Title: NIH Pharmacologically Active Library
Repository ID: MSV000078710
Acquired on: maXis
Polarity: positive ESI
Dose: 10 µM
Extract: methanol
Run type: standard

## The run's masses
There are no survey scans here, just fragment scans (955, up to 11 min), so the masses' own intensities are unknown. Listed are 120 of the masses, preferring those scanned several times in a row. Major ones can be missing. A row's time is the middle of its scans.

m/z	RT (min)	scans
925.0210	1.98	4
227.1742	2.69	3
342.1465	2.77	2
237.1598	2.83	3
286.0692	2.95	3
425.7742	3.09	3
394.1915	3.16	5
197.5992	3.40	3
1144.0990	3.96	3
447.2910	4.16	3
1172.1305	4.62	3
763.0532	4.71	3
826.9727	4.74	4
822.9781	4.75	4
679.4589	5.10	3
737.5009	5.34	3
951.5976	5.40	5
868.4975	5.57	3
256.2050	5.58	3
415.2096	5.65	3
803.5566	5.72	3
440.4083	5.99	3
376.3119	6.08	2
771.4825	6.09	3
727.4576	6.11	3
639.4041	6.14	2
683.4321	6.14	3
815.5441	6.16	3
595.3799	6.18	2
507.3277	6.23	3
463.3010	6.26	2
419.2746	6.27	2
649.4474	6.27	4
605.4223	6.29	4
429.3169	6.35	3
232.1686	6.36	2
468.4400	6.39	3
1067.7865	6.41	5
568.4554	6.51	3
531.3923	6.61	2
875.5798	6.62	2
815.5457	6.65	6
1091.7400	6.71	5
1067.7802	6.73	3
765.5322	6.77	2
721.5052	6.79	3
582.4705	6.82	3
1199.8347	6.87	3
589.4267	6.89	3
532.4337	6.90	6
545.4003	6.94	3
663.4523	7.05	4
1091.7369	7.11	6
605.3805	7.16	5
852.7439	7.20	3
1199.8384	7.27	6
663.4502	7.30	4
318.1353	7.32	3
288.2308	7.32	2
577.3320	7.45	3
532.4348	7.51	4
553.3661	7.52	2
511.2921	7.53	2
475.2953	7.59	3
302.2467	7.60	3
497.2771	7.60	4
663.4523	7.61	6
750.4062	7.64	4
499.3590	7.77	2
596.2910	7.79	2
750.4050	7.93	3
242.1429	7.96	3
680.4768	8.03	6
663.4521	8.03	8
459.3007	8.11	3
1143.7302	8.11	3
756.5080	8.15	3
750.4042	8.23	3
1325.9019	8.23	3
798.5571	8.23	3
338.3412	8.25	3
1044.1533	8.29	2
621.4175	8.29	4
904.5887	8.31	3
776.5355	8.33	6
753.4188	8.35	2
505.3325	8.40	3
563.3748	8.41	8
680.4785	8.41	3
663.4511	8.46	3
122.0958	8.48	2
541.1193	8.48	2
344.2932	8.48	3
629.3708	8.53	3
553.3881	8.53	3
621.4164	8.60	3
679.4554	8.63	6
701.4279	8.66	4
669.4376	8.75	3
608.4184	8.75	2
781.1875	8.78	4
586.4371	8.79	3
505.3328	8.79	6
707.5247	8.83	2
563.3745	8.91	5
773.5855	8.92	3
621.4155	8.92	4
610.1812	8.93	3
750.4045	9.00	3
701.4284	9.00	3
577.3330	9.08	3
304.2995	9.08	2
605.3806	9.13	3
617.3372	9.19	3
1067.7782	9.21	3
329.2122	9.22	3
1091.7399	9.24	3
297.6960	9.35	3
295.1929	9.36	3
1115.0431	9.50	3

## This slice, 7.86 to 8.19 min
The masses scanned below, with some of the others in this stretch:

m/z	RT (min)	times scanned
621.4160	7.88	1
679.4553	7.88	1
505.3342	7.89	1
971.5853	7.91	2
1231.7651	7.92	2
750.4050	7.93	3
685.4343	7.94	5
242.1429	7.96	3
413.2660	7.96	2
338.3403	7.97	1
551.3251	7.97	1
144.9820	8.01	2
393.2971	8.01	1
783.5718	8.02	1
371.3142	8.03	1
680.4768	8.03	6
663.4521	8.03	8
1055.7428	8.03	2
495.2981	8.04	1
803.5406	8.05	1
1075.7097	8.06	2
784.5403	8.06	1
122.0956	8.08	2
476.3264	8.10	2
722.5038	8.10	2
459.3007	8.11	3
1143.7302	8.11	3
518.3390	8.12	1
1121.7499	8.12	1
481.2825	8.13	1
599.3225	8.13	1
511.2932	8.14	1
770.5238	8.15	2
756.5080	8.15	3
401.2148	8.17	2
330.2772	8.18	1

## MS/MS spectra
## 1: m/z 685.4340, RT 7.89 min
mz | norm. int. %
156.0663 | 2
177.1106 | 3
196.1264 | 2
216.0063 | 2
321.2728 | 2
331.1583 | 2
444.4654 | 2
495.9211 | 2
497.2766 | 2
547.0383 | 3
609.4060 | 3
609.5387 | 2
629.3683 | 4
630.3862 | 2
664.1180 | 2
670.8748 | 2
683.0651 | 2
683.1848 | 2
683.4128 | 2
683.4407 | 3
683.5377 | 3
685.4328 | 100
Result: The ion is C42H63NaO4P+. Another ion of the same compound would help confirm this.

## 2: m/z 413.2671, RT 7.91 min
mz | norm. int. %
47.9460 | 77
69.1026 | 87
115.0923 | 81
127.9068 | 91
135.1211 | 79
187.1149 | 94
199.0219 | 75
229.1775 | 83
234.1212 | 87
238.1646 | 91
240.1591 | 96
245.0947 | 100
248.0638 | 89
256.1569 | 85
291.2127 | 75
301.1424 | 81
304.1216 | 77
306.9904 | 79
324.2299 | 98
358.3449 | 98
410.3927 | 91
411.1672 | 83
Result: Ion formula probably C24H38NaO4+. A better scan would help confirm this. Some main peaks are unassigned, so the spectrum may be mixed.

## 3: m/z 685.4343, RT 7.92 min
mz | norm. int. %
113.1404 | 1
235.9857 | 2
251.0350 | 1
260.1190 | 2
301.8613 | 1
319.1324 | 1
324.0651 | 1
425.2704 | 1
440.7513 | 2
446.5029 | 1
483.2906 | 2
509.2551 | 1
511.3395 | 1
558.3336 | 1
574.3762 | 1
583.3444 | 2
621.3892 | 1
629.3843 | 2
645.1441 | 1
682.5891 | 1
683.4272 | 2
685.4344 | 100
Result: Ion formula probably C42H63NaO4P+. Another ion of the same compound would help confirm this.

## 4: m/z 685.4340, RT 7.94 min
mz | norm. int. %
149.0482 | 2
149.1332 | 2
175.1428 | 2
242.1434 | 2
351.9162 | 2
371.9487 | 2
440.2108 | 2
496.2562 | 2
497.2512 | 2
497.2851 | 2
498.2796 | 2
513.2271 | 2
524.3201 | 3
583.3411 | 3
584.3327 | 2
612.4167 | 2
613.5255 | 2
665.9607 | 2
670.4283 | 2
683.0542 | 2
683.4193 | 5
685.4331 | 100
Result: The ion is C42H63NaO4P+. Another ion of the same compound would help confirm this.

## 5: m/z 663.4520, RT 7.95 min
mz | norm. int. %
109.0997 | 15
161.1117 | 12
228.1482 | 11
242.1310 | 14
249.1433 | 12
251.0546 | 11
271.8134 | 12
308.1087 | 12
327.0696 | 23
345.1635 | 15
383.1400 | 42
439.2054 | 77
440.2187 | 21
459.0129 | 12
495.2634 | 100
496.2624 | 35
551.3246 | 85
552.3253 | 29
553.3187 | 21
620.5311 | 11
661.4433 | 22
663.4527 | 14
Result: The ion is C42H64O4P+.
Annotated peaks:
  663.4527 C42H64O4P+ precursor
  551.3246 C34H48O4P+
  495.2634 C30H40O4P+
  439.2054 C26H32O4P+
  383.1400 C22H24O4P+
  109.0997 C8H13+
Ranked candidates for C42H63O4P [M+H]+:
  Tris(2,4-di-tert-butylphenyl)phosphate, CC(C)(C)c1ccc(OP(=O)(Oc2ccc(C(C)(C)C)cc2C(C)(C)C)Oc2ccc(C(C)(C)C)cc2C(C)(C)C)c(C(C)(C)C)c1 43%
  tris(2,6-ditert-butylphenyl) phosphate, CC(C)(C)c1cccc(C(C)(C)C)c1OP(=O)(Oc1c(C(C)(C)C)cccc1C(C)(C)C)Oc1c(C(C)(C)C)cccc1C(C)(C)C 5%
  tris(2,5-ditert-butylphenyl) phosphate, CC(C)(C)c1ccc(C(C)(C)C)c(OP(=O)(Oc2cc(C(C)(C)C)ccc2C(C)(C)C)Oc2cc(C(C)(C)C)ccc2C(C)(C)C)c1 4%
  something else 48%

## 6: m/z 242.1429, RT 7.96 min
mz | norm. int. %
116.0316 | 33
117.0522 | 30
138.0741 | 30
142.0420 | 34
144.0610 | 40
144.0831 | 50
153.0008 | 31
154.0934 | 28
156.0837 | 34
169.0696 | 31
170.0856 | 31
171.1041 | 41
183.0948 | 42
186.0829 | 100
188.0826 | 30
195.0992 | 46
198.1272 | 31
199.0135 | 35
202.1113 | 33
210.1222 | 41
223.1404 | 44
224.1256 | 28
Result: Ion formula probably C10H20N5S+. Some main peaks are unassigned, so the spectrum may be mixed.

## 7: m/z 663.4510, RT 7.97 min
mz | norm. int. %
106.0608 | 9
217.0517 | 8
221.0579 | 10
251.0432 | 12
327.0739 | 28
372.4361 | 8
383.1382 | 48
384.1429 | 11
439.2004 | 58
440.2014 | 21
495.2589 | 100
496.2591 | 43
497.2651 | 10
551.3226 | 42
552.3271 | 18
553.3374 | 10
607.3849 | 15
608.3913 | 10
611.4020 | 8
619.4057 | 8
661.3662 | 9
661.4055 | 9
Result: Ion formula probably C42H64O4P+.
Annotated peaks:
  607.3849 C38H56O4P+
  553.3374 C34H50O4P+
  551.3226 C34H48O4P+
  495.2589 C30H40O4P+
  439.2004 C26H32O4P+
  383.1382 C22H24O4P+
  327.0739 C18H16O4P+
  251.0432 C12H12O4P+
Ranked candidates for C42H63O4P [M+H]+:
  Tris(2,4-di-tert-butylphenyl)phosphate, CC(C)(C)c1ccc(OP(=O)(Oc2ccc(C(C)(C)C)cc2C(C)(C)C)Oc2ccc(C(C)(C)C)cc2C(C)(C)C)c(C(C)(C)C)c1 21%
  tris(2,5-ditert-butylphenyl) phosphate, CC(C)(C)c1ccc(C(C)(C)C)c(OP(=O)(Oc2cc(C(C)(C)C)ccc2C(C)(C)C)Oc2cc(C(C)(C)C)ccc2C(C)(C)C)c1 3%
  something else 76%

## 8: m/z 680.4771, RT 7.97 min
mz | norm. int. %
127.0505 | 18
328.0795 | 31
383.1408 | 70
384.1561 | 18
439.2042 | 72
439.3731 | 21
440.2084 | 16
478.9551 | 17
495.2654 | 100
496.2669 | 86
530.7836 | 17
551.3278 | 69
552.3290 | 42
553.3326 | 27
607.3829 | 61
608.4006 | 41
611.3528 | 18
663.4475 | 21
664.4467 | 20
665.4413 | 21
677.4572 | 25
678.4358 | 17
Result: Ion formula probably C42H67NO4P+. A better scan would help confirm this.
Annotated peaks:
  664.4467 C41H63NO4P+
  663.4475 C42H64O4P+
  607.3829 C38H56O4P+
  551.3278 C34H48O4P+
  495.2654 C30H40O4P+
  439.2042 C26H32O4P+
  383.1408 C22H24O4P+
  127.0505 C3H12O3P+

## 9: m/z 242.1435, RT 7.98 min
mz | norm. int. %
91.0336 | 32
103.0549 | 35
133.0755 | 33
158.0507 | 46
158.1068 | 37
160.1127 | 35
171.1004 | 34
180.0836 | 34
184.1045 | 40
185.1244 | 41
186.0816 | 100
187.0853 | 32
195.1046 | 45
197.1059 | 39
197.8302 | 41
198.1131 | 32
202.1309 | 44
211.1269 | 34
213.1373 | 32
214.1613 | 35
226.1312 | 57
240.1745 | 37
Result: [M+H]+ of C10H19N5S; best candidate, uncertain: Terbutryn, CCNc1nc(NC(C)(C)C)nc(SC)n1. Some main peaks are unassigned, so the spectrum may be mixed.

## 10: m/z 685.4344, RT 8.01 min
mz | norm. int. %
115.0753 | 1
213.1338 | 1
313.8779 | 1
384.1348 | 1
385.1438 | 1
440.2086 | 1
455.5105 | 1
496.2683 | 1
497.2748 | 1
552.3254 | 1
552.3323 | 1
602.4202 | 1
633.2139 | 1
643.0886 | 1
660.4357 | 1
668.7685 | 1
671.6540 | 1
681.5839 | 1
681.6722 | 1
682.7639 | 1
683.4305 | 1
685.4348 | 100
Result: Ion formula probably C42H63NaO4P+. Another ion of the same compound would help confirm this.

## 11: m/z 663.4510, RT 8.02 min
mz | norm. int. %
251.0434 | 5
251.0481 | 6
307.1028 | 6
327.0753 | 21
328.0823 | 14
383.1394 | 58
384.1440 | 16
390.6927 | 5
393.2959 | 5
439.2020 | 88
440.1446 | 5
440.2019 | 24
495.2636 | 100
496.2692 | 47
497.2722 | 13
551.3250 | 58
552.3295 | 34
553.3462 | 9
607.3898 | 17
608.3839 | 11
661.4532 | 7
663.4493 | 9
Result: [M+H]+ of C42H63O4P, probably Tris(2,4-di-tert-butylphenyl)phosphate, CC(C)(C)c1ccc(OP(=O)(Oc2ccc(C(C)(C)C)cc2C(C)(C)C)Oc2ccc(C(C)(C)C)cc2C(C)(C)C)c(C(C)(C)C)c1.
Annotated peaks:
  663.4493 C42H64O4P+ precursor
  607.3898 C38H56O4P+
  553.3462 C34H50O4P+
  551.3250 C34H48O4P+
  495.2636 C30H40O4P+
  439.2020 C26H32O4P+
  383.1394 C22H24O4P+
  327.0753 C18H16O4P+
  251.0434 C12H12O4P+
Ranked candidates for C42H63O4P [M+H]+:
  Tris(2,4-di-tert-butylphenyl)phosphate, CC(C)(C)c1ccc(OP(=O)(Oc2ccc(C(C)(C)C)cc2C(C)(C)C)Oc2ccc(C(C)(C)C)cc2C(C)(C)C)c(C(C)(C)C)c1 81%
  something else 19%

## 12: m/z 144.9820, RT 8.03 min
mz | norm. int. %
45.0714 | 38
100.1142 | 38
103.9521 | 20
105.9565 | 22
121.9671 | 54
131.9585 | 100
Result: Reads as inorganic or metal-containing ion. A better scan would help confirm this.

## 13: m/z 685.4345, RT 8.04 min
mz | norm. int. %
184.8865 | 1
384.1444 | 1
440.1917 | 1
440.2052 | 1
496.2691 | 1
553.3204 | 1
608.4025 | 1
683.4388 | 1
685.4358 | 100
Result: [M+Na]+ of C42H63O4P, probably Tris(2,4-di-tert-butylphenyl)phosphate, CC(C)(C)c1ccc(OP(=O)(Oc2ccc(C(C)(C)C)cc2C(C)(C)C)Oc2ccc(C(C)(C)C)cc2C(C)(C)C)c(C(C)(C)C)c1. Another ion of the same compound would help confirm this.

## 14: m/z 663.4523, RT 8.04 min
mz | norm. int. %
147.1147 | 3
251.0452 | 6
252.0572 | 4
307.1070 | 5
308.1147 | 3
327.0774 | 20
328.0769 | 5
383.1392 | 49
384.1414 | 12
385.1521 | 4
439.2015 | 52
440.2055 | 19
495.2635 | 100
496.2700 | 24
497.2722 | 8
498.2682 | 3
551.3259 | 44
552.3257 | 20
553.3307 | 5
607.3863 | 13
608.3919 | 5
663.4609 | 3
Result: [M+H]+ of C42H63O4P, probably Tris(2,4-di-tert-butylphenyl)phosphate, CC(C)(C)c1ccc(OP(=O)(Oc2ccc(C(C)(C)C)cc2C(C)(C)C)Oc2ccc(C(C)(C)C)cc2C(C)(C)C)c(C(C)(C)C)c1. Likely class: Organic phosphoric acids and derivatives.
Annotated peaks:
  607.3863 C38H56O4P+
  551.3259 C34H48O4P+
  495.2635 C30H40O4P+
  439.2015 C26H32O4P+
  383.1392 C22H24O4P+
  307.1070 C16H20O4P+
  251.0452 C12H12O4P+
Ranked candidates for C42H63O4P [M+H]+:
  Tris(2,4-di-tert-butylphenyl)phosphate, CC(C)(C)c1ccc(OP(=O)(Oc2ccc(C(C)(C)C)cc2C(C)(C)C)Oc2ccc(C(C)(C)C)cc2C(C)(C)C)c(C(C)(C)C)c1 82%
  something else 18%

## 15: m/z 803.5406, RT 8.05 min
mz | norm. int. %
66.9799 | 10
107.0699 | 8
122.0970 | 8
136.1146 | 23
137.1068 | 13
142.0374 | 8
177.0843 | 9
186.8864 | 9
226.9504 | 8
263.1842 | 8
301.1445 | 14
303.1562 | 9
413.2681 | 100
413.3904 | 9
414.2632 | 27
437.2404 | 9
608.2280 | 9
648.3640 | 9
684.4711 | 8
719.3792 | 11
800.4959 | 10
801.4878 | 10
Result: Ion formula probably C48H76NaO8+. A better scan would help confirm this.
Annotated peaks:
  301.1445 C18H21O4+
  263.1842 C13H27O5+
  107.0699 C4H11O3+
  66.9799 CNaO2+

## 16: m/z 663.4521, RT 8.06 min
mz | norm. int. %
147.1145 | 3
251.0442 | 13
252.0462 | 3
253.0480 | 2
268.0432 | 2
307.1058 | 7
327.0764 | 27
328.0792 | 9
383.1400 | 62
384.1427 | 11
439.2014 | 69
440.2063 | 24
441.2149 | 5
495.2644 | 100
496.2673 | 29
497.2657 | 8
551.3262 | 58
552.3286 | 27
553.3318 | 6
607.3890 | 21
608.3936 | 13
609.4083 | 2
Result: [M+H]+ of C42H63O4P, probably Tris(2,4-di-tert-butylphenyl)phosphate, CC(C)(C)c1ccc(OP(=O)(Oc2ccc(C(C)(C)C)cc2C(C)(C)C)Oc2ccc(C(C)(C)C)cc2C(C)(C)C)c(C(C)(C)C)c1.
Annotated peaks:
  607.3890 C38H56O4P+
  551.3262 C34H48O4P+
  495.2644 C30H40O4P+
  441.2149 C26H34O4P+
  439.2014 C26H32O4P+
  383.1400 C22H24O4P+
  307.1058 C16H20O4P+
  251.0442 C12H12O4P+
Ranked candidates for C42H63O4P [M+H]+:
  Tris(2,4-di-tert-butylphenyl)phosphate, CC(C)(C)c1ccc(OP(=O)(Oc2ccc(C(C)(C)C)cc2C(C)(C)C)Oc2ccc(C(C)(C)C)cc2C(C)(C)C)c(C(C)(C)C)c1 82%
  something else 18%

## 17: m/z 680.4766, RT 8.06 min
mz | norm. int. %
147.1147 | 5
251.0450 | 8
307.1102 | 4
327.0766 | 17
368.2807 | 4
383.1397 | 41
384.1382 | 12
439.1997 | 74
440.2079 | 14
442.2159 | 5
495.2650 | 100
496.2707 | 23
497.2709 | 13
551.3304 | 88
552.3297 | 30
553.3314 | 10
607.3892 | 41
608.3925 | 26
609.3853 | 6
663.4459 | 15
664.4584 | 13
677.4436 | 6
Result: Comes out with scan 11, and together they fit one molecule, C42H63O4P, as [M+H]+ there and [M+NH4]+ here. [M+NH4]+ of C42H63O4P, probably Tris(2,4-di-tert-butylphenyl)phosphate, CC(C)(C)c1ccc(OP(=O)(Oc2ccc(C(C)(C)C)cc2C(C)(C)C)Oc2ccc(C(C)(C)C)cc2C(C)(C)C)c(C(C)(C)C)c1.
Annotated peaks:
  663.4459 C42H64O4P+
  607.3892 C38H56O4P+
  551.3304 C34H48O4P+
  495.2650 C30H40O4P+
  442.2159 C25H33NO4P+
  439.1997 C26H32O4P+
  384.1382 C21H23NO4P+
  383.1397 C22H24O4P+
  251.0450 C12H12O4P+
  147.1147 C11H15+
Ranked candidates for C42H63O4P [M+NH4]+:
  Tris(2,4-di-tert-butylphenyl)phosphate, CC(C)(C)c1ccc(OP(=O)(Oc2ccc(C(C)(C)C)cc2C(C)(C)C)Oc2ccc(C(C)(C)C)cc2C(C)(C)C)c(C(C)(C)C)c1 83%
  something else 17%

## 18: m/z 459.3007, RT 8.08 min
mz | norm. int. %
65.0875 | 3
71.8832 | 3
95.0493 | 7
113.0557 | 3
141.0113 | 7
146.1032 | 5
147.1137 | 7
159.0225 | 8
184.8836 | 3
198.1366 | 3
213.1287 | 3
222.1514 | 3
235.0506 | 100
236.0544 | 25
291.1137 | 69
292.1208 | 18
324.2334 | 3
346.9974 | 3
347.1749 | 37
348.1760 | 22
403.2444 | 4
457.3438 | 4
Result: C28H44O3P+; most likely C28H43O3P as [M+H]+. No structure assigned.
Annotated peaks:
  347.1749 C20H28O3P+
  291.1137 C16H20O3P+
  235.0506 C12H12O3P+
Ranked candidates for C28H43O3P [M+H]+:
  bis(2,4-ditert-butylphenyl) hydrogen phosphite, CC(C)(C)c1ccc(OP(O)Oc2ccc(C(C)(C)C)cc2C(C)(C)C)c(C(C)(C)C)c1 49%
  bis(3,5-ditert-butylphenyl) hydrogen phosphite, CC(C)(C)c1cc(OP(O)Oc2cc(C(C)(C)C)cc(C(C)(C)C)c2)cc(C(C)(C)C)c1 3%
  bis(3,4-ditert-butylphenyl) hydrogen phosphite, CC(C)(C)c1ccc(OP(O)Oc2ccc(C(C)(C)C)c(C(C)(C)C)c2)cc1C(C)(C)C 3%
  something else 45%

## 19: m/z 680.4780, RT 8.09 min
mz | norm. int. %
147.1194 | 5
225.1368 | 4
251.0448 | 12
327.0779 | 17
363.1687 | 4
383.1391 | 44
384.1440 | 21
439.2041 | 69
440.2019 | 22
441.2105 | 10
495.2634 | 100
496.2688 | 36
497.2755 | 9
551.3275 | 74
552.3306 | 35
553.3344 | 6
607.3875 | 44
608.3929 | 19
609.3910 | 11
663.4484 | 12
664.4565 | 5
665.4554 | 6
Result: Elutes with scan 11, and together they fit one molecule, C42H63O4P, as [M+H]+ there and [M+NH4]+ here. That would make the ion C42H67NO4P+.
Annotated peaks:
  663.4484 C42H64O4P+
  607.3875 C38H56O4P+
  551.3275 C34H48O4P+
  497.2755 C30H42O4P+
  495.2634 C30H40O4P+
  440.2019 C25H31NO4P+
  439.2041 C26H32O4P+
  383.1391 C22H24O4P+
  363.1687 C20H28O4P+
  251.0448 C12H12O4P+

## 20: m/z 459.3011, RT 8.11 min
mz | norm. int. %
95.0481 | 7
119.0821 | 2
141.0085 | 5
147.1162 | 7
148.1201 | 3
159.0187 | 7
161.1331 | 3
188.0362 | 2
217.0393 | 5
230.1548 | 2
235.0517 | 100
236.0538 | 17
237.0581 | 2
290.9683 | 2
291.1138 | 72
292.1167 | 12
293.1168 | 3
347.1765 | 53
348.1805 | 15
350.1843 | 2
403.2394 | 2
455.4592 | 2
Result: C28H44O3P+; most likely C28H43O3P as [M+H]+. No structure assigned.
Annotated peaks:
  347.1765 C20H28O3P+
  291.1138 C16H20O3P+
  159.0187 C6H8O3P+
  147.1162 C11H15+
Ranked candidates for C28H43O3P [M+H]+:
  bis(2,4-ditert-butylphenyl) hydrogen phosphite, CC(C)(C)c1ccc(OP(O)Oc2ccc(C(C)(C)C)cc2C(C)(C)C)c(C(C)(C)C)c1 49%
  bis(3,5-ditert-butylphenyl) hydrogen phosphite, CC(C)(C)c1cc(OP(O)Oc2cc(C(C)(C)C)cc(C(C)(C)C)c2)cc(C(C)(C)C)c1 3%
  bis(3,4-ditert-butylphenyl) hydrogen phosphite, CC(C)(C)c1ccc(OP(O)Oc2ccc(C(C)(C)C)c(C(C)(C)C)c2)cc1C(C)(C)C 3%
  something else 45%

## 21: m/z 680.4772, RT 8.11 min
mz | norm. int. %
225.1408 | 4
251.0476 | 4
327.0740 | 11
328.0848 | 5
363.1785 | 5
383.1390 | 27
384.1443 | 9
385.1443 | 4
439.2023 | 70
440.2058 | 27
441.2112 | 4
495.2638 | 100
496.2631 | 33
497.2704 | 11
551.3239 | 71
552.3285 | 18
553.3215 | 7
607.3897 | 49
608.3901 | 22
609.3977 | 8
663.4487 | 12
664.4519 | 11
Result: Appears at about the same time as scan 11, and together they fit one molecule, C42H63O4P, as [M+H]+ there and [M+NH4]+ here. So this ion is probably C42H67NO4P+.
Annotated peaks:
  664.4519 C41H63NO4P+
  663.4487 C42H64O4P+
  609.3977 C38H58O4P+
  607.3897 C38H56O4P+
  551.3239 C34H48O4P+
  496.2631 C29H39NO4P+
  495.2638 C30H40O4P+
  439.2023 C26H32O4P+
  383.1390 C22H24O4P+
  327.0740 C18H16O4P+

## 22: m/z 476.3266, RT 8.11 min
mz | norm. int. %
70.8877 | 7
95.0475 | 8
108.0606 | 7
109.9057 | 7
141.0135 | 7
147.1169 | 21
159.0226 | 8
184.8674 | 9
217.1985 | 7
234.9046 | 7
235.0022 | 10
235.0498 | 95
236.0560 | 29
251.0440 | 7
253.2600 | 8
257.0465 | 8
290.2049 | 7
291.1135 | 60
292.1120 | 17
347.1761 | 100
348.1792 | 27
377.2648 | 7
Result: Appears at about the same time as scan 18, and together they fit one molecule, C28H43O3P, as [M+H]+ there and [M+NH4]+ here. Going by this scan only: Ion formula probably C30H42N3O2+.
Annotated peaks:
  347.1761 C22H23N2O2+
  291.1135 C18H15N2O2+
  147.1169 C11H15+

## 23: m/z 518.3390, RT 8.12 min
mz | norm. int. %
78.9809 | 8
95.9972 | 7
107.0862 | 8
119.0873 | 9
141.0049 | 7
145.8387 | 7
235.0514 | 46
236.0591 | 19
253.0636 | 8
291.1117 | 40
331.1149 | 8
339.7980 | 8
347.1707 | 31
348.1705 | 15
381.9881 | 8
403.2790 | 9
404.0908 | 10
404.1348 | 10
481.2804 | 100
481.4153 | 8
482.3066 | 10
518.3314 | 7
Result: Ion formula probably C30H49NO4P+. A better scan would help confirm this. Some main peaks are unassigned, so the spectrum may be mixed.

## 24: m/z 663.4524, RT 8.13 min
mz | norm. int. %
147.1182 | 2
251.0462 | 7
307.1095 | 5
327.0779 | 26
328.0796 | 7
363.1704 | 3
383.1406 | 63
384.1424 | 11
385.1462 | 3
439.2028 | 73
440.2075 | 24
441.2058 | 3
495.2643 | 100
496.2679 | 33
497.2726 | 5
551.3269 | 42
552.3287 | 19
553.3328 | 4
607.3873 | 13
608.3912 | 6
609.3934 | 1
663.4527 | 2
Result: [M+H]+ of C42H63O4P, probably Tris(2,4-di-tert-butylphenyl)phosphate, CC(C)(C)c1ccc(OP(=O)(Oc2ccc(C(C)(C)C)cc2C(C)(C)C)Oc2ccc(C(C)(C)C)cc2C(C)(C)C)c(C(C)(C)C)c1.
Annotated peaks:
  663.4527 C42H64O4P+ precursor
  607.3873 C38H56O4P+
  551.3269 C34H48O4P+
  495.2643 C30H40O4P+
  439.2028 C26H32O4P+
  383.1406 C22H24O4P+
Ranked candidates for C42H63O4P [M+H]+:
  Tris(2,4-di-tert-butylphenyl)phosphate, CC(C)(C)c1ccc(OP(=O)(Oc2ccc(C(C)(C)C)cc2C(C)(C)C)Oc2ccc(C(C)(C)C)cc2C(C)(C)C)c(C(C)(C)C)c1 83%
  something else 17%

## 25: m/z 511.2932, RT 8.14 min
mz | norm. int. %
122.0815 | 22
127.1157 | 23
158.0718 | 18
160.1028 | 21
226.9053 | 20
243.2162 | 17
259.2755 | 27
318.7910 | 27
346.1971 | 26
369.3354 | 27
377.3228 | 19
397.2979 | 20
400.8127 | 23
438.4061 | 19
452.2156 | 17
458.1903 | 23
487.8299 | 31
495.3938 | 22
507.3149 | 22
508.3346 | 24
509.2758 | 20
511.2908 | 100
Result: Ion formula probably C29H45NaO4P+. Another ion of the same compound would help confirm this. Some main peaks are unassigned, so the spectrum may be mixed.

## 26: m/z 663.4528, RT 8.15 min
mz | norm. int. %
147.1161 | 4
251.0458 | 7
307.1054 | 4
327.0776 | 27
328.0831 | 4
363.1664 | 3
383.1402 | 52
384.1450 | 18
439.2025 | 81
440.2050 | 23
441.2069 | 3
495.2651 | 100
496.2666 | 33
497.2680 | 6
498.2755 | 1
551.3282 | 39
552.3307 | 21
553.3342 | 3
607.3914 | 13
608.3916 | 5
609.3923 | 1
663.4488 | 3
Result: [M+H]+ of C42H63O4P, probably Tris(2,4-di-tert-butylphenyl)phosphate, CC(C)(C)c1ccc(OP(=O)(Oc2ccc(C(C)(C)C)cc2C(C)(C)C)Oc2ccc(C(C)(C)C)cc2C(C)(C)C)c(C(C)(C)C)c1.
Annotated peaks:
  663.4488 C42H64O4P+ precursor
  607.3914 C38H56O4P+
  551.3282 C34H48O4P+
  495.2651 C30H40O4P+
  439.2025 C26H32O4P+
  383.1402 C22H24O4P+
Ranked candidates for C42H63O4P [M+H]+:
  Tris(2,4-di-tert-butylphenyl)phosphate, CC(C)(C)c1ccc(OP(=O)(Oc2ccc(C(C)(C)C)cc2C(C)(C)C)Oc2ccc(C(C)(C)C)cc2C(C)(C)C)c(C(C)(C)C)c1 83%
  something else 17%

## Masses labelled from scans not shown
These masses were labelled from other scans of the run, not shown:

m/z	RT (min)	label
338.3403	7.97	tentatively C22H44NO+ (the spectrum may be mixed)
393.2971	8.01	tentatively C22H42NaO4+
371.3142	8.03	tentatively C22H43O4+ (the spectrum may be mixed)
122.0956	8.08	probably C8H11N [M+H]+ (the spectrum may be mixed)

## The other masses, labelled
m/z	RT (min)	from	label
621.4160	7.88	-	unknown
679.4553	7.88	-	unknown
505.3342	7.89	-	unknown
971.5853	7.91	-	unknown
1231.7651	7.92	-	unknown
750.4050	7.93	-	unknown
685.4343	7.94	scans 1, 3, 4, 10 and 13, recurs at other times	likely Tris(2,4-di-tert-butylphenyl)phosphate, C42H63O4P [M+Na]+, usually a lab contaminant (perhaps background, or a peak's tail)
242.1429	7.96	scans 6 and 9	tentatively Terbutryn, C10H19N5S [M+H]+ (the spectrum may be mixed)
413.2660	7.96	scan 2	tentatively C24H38NaO4+ (the spectrum may be mixed)
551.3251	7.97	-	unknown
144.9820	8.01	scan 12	probably an inorganic or metal-containing ion
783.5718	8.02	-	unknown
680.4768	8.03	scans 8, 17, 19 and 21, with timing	probably [M+NH4]+ of the molecule that gives 663.4521 (likely Tris(2,4-di-tert-butylphenyl)phosphate), usually a lab contaminant
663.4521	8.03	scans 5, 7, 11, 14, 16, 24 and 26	likely Tris(2,4-di-tert-butylphenyl)phosphate, C42H63O4P [M+H]+, usually a lab contaminant
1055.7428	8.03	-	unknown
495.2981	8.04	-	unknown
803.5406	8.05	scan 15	tentatively C48H76NaO8+
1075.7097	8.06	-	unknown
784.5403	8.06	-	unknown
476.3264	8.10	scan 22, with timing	tentatively C30H42N3O2+, though it may just be [M+NH4]+ of the molecule that gives 459.3007 (C28H43O3P)
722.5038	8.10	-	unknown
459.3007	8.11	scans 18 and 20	probably C28H43O3P [M+H]+
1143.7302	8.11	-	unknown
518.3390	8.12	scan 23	tentatively C30H49NO4P+ (the spectrum may be mixed)
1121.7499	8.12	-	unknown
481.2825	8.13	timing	probably [M+Na]+ of the molecule that gives 459.3007 (C28H43O3P)
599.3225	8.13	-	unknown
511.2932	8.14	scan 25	tentatively C29H45NaO4P+ (the spectrum may be mixed)
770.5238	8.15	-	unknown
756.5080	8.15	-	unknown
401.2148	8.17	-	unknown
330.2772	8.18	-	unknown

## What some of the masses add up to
- At 8.03 min, 2 masses probably come from one molecule, likely Tris(2,4-di-tert-butylphenyl)phosphate (C42H63O4P), usually a lab contaminant: 663.4521 [M+H]+ and 680.4768 [M+NH4]+.
- At 8.11 min, 2 masses probably come from one molecule, C28H43O3P: 459.3007 [M+H]+ and 481.2825 [M+Na]+.